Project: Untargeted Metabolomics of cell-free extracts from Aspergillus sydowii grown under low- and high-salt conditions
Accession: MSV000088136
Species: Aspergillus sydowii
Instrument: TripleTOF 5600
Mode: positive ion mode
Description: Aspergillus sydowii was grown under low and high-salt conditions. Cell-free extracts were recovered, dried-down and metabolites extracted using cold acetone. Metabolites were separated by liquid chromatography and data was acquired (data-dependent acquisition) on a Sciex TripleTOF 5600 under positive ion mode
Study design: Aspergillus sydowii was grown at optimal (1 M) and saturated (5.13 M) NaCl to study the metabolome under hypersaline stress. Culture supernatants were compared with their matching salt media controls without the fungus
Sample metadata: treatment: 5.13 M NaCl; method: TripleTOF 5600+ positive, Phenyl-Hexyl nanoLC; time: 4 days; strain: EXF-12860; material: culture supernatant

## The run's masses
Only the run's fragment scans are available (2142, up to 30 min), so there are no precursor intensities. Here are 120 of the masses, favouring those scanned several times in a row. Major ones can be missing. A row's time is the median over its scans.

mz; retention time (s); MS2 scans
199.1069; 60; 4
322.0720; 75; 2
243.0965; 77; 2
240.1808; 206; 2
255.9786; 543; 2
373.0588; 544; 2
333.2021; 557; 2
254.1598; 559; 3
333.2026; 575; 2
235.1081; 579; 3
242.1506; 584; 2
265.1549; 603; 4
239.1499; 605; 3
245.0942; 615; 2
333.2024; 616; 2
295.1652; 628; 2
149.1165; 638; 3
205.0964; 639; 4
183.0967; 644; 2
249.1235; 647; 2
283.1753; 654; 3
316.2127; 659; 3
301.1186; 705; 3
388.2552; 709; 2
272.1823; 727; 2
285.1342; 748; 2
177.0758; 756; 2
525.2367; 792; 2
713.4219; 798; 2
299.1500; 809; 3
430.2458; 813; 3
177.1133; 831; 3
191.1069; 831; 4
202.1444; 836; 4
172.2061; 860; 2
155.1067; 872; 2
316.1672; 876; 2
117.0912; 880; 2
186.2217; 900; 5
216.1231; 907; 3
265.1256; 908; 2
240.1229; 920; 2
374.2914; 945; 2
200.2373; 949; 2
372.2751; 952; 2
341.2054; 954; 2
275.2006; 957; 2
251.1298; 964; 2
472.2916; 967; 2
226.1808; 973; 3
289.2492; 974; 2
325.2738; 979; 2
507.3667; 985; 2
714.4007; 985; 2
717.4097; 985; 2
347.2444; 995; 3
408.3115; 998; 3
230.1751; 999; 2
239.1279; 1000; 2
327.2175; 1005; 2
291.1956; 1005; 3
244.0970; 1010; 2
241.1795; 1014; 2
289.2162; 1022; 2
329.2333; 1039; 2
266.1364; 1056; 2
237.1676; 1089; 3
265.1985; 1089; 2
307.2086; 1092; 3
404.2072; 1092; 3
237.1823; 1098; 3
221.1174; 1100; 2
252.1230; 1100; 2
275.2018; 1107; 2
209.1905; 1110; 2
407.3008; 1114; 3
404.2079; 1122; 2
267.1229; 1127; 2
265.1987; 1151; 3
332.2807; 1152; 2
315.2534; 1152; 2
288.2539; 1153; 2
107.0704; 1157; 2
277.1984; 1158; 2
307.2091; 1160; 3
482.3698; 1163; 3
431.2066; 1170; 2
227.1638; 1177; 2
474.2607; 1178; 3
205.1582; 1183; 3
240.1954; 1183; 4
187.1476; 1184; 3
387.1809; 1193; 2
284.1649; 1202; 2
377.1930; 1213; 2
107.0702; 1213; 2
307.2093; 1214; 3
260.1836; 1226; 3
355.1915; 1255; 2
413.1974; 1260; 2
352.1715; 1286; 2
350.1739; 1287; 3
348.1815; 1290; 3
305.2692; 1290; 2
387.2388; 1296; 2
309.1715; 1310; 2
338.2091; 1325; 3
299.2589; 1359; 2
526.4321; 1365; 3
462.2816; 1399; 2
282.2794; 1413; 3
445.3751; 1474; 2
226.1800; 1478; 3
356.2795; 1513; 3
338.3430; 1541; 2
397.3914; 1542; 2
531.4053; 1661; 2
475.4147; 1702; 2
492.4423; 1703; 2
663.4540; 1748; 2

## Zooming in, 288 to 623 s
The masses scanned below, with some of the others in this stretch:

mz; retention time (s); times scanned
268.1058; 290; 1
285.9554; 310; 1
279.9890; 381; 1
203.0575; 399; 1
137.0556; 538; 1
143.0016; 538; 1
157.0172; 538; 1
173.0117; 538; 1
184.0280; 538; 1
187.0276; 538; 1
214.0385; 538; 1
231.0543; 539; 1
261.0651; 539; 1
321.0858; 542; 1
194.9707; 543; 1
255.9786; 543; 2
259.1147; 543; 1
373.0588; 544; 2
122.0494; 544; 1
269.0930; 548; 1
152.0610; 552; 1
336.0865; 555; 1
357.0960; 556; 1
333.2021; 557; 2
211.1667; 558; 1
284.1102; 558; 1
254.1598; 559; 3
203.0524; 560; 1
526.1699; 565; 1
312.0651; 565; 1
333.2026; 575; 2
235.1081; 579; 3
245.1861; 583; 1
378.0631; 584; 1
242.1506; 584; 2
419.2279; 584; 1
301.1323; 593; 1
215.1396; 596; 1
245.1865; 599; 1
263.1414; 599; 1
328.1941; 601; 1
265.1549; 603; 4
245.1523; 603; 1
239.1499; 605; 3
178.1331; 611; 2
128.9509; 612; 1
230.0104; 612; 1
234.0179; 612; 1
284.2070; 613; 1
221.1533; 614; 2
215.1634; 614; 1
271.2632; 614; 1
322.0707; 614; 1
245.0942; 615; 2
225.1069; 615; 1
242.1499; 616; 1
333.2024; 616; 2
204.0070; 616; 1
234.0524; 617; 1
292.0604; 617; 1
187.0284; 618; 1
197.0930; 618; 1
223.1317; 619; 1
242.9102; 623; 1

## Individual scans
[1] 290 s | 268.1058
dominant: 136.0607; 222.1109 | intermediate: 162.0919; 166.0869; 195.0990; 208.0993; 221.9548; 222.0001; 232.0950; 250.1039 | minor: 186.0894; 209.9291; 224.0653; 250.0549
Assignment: No confident formula. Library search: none.

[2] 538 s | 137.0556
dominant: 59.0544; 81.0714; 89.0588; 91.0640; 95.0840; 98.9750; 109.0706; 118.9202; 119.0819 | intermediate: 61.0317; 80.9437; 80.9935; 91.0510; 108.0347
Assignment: Losses from the precursor: CH2O2 to 91.0510, C4H8 to 80.9935. Fragments with one fitting formula: 89.0588 C4H9O2+. No confident formula. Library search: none.

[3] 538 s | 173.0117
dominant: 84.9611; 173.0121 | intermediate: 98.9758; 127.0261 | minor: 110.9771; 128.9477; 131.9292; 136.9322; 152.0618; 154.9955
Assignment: Likely inorganic or metal-containing ion. Estimated probability 0.80.

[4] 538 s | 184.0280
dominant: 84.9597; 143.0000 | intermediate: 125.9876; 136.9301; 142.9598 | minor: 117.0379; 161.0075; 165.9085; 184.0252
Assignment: Tentative formulas, best first: C7H7ClN3O+, score 0.54. Top candidate: [M+H]+ of C7H6ClN3O. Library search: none.

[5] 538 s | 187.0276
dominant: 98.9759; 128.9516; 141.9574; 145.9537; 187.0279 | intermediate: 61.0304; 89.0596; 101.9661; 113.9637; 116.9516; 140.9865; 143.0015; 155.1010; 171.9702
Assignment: Likely inorganic or metal-containing ion. Estimated probability 0.80.

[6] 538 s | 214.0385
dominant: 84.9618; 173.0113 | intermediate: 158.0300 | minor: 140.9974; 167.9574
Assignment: Tentative formulas, best first: C8H9ClN3O2+, score 0.79; C5H12NO6S+, score 0.08. Top candidate: [M+H]+ of C8H8ClN3O2. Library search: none.

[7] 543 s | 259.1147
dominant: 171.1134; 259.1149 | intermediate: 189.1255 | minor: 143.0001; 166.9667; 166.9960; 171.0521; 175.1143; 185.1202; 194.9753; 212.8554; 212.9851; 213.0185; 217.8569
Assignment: Ion formula probably C10H20NaO6+. This ion alone may not settle the call.

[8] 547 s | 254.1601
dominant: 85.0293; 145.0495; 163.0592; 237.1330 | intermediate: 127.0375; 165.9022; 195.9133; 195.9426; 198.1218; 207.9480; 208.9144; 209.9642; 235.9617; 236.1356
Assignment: Ion C10H24NO6+, likely [M+NH4]+ of C10H20O6; structure open. Much of the strong signal is not assigned to this ion.

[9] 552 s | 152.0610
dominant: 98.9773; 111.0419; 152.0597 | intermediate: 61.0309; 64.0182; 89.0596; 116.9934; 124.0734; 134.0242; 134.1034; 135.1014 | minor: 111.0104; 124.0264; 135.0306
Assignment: Fragments with one fitting formula: 89.0596 C4H9O2+. No confident formula. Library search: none.

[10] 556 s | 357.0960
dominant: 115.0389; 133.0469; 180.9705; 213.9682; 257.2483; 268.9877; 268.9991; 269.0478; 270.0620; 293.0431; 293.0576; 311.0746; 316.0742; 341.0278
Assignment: Fragments with one fitting formula: 115.0389 C5H7O3+. No confident formula. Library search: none.

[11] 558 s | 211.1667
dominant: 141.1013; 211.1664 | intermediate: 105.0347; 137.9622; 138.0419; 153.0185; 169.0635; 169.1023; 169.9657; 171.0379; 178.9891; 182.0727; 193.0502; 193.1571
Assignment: Losses from the precursor: H2O to 193.1571. No confident formula. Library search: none.

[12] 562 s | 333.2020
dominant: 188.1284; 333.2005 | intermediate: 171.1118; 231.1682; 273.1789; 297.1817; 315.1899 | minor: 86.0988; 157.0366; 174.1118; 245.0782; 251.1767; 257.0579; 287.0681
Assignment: Losses from the precursor: H2O to 315.1899, 2 H2O to 297.1817. Tentative formulas, best first: C15H29N2O6+, score 0.73. Top candidate: [M+H]+ of C15H28N2O6. If C15H29N2O6+: assigned ions: 315.1899 C15H27N2O5+, 297.1817 C15H25N2O4+, 251.1767 C14H23N2O2+, 188.1284 C9H18NO3+. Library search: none.

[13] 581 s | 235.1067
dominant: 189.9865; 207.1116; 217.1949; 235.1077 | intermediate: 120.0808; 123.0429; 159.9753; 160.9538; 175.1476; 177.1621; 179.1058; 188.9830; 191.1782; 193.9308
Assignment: Ion formula probably C12H15N2O3+.

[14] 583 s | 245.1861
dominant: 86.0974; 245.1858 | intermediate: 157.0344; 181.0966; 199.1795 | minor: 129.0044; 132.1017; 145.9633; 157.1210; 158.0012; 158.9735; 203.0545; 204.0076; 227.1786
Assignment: Ion C12H25N2O3+, likely [M+H]+ of C12H24N2O3; structure open. Estimated probability 0.99.
Peak formulas, by exact mass: 86.0974: C5H12N+; 132.1017: C6H14NO2+; 199.1795: C11H23N2O+ (loss of CH2O2); 245.1858: C12H25N2O3+ precursor
Structure candidates for C12H24N2O3 [M+H]+, most likely first: Leucylleucine, CC(C)CC(N)C(=O)NC(CC(C)C)C(=O)O: 0.08; H-Leu-Ile-OH, CCC(C)C(NC(=O)C(N)CC(C)C)C(=O)O: 0.05; H-Ile-Leu-OH, CCC(C)C(N)C(=O)NC(CC(C)C)C(=O)O: 0.03; something else: 0.84

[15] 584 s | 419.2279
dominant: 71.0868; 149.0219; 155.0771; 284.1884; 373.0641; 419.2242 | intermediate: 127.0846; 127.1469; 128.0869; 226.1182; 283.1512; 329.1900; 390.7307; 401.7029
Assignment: Fragments with one fitting formula: 71.0868 C5H11+. No confident formula. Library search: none.

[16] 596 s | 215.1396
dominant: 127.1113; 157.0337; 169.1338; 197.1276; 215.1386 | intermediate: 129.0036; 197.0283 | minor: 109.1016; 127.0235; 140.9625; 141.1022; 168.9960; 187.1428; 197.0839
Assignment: Ion C10H19N2O3+, likely [M+H]+ of C10H18N2O3; structure open. Estimated probability 0.93.
Peak formulas, by exact mass: 109.1016: C8H13+; 127.1113: C8H15O+ (loss of C2H4N2O2); 141.1022: C7H13N2O+ (loss of C3H6O2); 169.1338: C9H17N2O+ (loss of CH2O2); 197.1276: C10H17N2O2+ (loss of H2O); 215.1386: C10H19N2O3+ precursor

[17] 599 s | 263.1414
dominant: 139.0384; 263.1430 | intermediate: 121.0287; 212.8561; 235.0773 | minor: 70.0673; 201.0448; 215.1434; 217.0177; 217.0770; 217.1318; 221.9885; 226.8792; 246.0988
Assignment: Tentative formulas, best first: C14H19N2O3+, score 0.08. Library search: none.

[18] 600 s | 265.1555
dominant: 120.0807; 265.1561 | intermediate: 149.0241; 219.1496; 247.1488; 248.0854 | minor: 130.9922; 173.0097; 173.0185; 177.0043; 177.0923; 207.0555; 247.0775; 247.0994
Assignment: Ion C14H21N2O3+, likely [M+H]+ of C14H20N2O3; structure open. Estimated probability 0.91. Class: Carboxylic acids and derivatives.
Peak formulas, by exact mass: 120.0807: C8H10N+; 149.0241: C8H5O3+; 177.0923: C11H13O2+ (loss of C3H8N2O); 219.1496: C13H19N2O+ (loss of CH2O2); 265.1561: C14H21N2O3+ precursor
Structure candidates for C14H20N2O3 [M+H]+, most likely first: Phenylalanylvaline, CC(C)C(NC(=O)C(N)Cc1ccccc1)C(=O)O: 0.31; something else: 0.69

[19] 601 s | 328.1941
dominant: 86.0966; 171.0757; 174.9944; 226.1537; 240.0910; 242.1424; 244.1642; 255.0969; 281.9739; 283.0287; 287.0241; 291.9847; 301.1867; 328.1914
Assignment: Fragments with one fitting formula: 86.0966 C5H12N+. No confident formula. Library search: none.

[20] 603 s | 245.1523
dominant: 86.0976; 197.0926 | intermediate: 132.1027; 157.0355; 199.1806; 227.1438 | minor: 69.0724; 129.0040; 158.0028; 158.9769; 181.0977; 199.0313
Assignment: Fragments with one fitting formula: 132.1027 C6H14NO2+, 86.0976 C5H12N+. No confident formula. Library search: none.

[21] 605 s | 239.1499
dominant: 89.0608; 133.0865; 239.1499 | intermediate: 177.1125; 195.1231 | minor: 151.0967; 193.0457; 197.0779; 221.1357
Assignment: [M+H]+ of C10H22O6, probably pentaethylene glycol, OCCOCCOCCOCCOCCO. Estimated probability 0.89. Class: Organooxygen compounds.
Peak formulas, by exact mass: 89.0608: C4H9O2+ (piece *CCOCCO); 133.0865: C6H13O3+ (piece *CCOCCOCCO); 151.0967: C6H15O4+ (piece *OCCOCCOCCO); 177.1125: C8H17O4+ (piece *CCOCCOCCOCCO); 195.1231: C8H19O5+ (loss of C2H4O); 239.1499: C10H23O6+ precursor
Structure candidates for C10H22O6 [M+H]+, most likely first: pentaethylene glycol, OCCOCCOCCOCCOCCO: 0.89; something else: 0.11

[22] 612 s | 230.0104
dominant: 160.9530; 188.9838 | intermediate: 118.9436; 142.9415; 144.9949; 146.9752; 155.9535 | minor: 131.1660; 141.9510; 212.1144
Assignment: Likely inorganic or metal-containing ion. Estimated probability 0.80.

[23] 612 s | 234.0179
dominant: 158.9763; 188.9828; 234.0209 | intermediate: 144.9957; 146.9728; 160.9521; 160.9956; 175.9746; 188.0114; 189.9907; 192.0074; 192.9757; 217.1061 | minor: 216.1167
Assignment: Likely inorganic or metal-containing ion. Estimated probability 0.80.

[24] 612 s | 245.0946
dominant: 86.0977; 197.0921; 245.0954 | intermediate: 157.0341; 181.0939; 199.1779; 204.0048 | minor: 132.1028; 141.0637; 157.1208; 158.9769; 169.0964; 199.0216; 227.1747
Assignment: Ion C10H17N2O3S+, likely [M+H]+ of C10H16N2O3S; structure open. This scan alone may not settle the call. Estimated probability 0.86.
Peak formulas, by exact mass: 86.0977: C5H12N+; 197.0921: C9H13N2O3+ (loss of CH4S); 245.0954: C10H17N2O3S+ precursor
Structure candidates for C10H16N2O3S [M+H]+, most likely first: CSCCC1NC(=O)C2CC(O)CN2C1=O: 0.35; CSCCC1N=C(O)C2CCC(O)N2C1=O (in silico): 0.05; CSCCC1NC(=O)C2C(O)CCN2C1=O (in silico): 0.03; something else: 0.57

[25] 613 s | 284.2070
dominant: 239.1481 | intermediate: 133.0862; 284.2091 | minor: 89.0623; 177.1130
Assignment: Tentatively 3,6,9,12,15-Pentaoxaheptadecan-1-ol, CCOCCOCCOCCOCCOCCO (C12H26O6, [M+NH4]+). Estimated probability 0.51. Class: Organooxygen compounds.
Peak formulas, by exact mass: 133.0862: C6H13O3+; 239.1481: C10H23O6+ (loss of C2H7N); 284.2091: C12H30NO6+ precursor
Structure candidates for C12H26O6 [M+NH4]+, most likely first: 3,6,9,12,15-Pentaoxaheptadecan-1-ol, CCOCCOCCOCCOCCOCCO: 0.51; something else: 0.49

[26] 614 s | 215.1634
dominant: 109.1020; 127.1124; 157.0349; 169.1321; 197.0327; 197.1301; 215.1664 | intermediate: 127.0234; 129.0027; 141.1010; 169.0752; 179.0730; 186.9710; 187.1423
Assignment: Ion formula probably C12H23O3+. The call may need more than this one scan.

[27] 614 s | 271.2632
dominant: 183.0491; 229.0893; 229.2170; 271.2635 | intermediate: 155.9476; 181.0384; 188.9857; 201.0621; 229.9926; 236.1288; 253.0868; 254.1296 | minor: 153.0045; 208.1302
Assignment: Ion formula probably C17H35O2+.

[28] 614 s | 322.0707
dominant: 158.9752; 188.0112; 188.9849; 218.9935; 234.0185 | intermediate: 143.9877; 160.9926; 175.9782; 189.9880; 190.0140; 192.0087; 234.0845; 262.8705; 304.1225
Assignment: Tentative formulas, best first: C10H16N3O7S+, score 0.14. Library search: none.

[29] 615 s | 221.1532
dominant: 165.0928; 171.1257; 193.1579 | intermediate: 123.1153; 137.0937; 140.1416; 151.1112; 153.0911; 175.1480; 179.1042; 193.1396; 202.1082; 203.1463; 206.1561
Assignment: Ion formula probably C14H21O2+.

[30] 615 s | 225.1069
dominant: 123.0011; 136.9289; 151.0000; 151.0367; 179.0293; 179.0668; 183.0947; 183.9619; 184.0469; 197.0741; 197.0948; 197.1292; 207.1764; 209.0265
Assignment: No confident formula. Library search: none.

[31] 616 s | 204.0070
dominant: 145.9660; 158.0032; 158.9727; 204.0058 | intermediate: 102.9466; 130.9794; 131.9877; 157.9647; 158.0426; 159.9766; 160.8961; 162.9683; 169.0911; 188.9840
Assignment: Likely inorganic or metal-containing ion. Estimated probability 0.80.

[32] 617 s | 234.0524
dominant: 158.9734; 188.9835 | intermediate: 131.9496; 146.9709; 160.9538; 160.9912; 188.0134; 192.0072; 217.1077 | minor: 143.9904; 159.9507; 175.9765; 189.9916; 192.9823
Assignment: Tentative formulas, best first: C8H13NO5P+, score 0.09. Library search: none.

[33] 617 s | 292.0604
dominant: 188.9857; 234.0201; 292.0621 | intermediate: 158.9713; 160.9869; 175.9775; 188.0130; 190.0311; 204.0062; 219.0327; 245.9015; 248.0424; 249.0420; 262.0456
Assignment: No confident formula. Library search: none.

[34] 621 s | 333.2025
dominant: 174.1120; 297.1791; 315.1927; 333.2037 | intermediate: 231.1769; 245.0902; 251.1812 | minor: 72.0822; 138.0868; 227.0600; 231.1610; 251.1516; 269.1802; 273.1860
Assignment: Ion formula probably C15H29N2O6+. This scan alone may not settle the call. Estimated probability 0.73.
Peak formulas, by exact mass: 174.1120: C8H16NO3+; 315.1927: C15H27N2O5+ (loss of H2O); 333.2037: C15H29N2O6+ precursor

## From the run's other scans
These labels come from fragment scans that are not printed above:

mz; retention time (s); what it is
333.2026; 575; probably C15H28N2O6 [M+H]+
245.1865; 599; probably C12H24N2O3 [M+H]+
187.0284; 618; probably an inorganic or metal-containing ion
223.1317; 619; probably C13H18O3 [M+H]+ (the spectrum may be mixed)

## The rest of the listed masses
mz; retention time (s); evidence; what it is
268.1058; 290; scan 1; not assigned
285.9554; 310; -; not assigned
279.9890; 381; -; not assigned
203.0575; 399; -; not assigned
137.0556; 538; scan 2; not assigned
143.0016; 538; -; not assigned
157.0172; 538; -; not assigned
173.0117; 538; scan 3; probably an inorganic or metal-containing ion
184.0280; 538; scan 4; not assigned
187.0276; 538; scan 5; probably an inorganic or metal-containing ion
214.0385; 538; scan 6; not assigned
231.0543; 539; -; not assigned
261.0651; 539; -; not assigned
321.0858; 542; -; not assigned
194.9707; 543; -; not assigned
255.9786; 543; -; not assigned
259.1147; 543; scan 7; tentatively C10H20NaO6+
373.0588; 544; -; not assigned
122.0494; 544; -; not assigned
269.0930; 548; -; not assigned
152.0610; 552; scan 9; not assigned
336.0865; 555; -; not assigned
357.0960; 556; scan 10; not assigned
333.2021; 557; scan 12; not assigned
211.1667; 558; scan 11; not assigned
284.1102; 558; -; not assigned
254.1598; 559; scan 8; probably C10H20O6 [M+NH4]+ (the spectrum may be mixed)
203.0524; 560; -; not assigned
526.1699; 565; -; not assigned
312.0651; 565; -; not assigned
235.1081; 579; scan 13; tentatively C12H15N2O3+
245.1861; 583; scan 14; probably C12H24N2O3 [M+H]+
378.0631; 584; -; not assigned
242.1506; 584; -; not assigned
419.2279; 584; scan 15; not assigned
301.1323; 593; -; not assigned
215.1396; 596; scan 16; probably C10H18N2O3 [M+H]+
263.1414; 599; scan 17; not assigned
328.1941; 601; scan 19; not assigned
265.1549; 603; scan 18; probably C14H20N2O3 [M+H]+
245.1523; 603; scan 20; not assigned
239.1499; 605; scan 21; likely pentaethylene glycol, C10H22O6 [M+H]+, usually a lab contaminant
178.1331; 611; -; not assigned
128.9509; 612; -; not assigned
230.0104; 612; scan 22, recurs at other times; probably an inorganic or metal-containing ion (perhaps background, or a peak's tail)
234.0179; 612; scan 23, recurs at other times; probably an inorganic or metal-containing ion (perhaps background, or a peak's tail)
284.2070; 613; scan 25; tentatively 3,6,9,12,15-Pentaoxaheptadecan-1-ol, C12H26O6 [M+NH4]+, usually a lab contaminant
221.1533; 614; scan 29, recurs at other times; tentatively C14H21O2+ (perhaps background, or a peak's tail)
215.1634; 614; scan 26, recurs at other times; tentatively C12H23O3+ (perhaps background, or a peak's tail)
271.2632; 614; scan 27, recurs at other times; tentatively C17H35O2+ (perhaps background, or a peak's tail)
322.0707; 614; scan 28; not assigned
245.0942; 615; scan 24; probably C10H16N2O3S [M+H]+
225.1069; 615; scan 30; not assigned
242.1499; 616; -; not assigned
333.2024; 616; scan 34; tentatively C15H29N2O6+
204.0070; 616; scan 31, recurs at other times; probably an inorganic or metal-containing ion (perhaps background, or a peak's tail)
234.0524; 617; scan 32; not assigned
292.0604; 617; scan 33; not assigned
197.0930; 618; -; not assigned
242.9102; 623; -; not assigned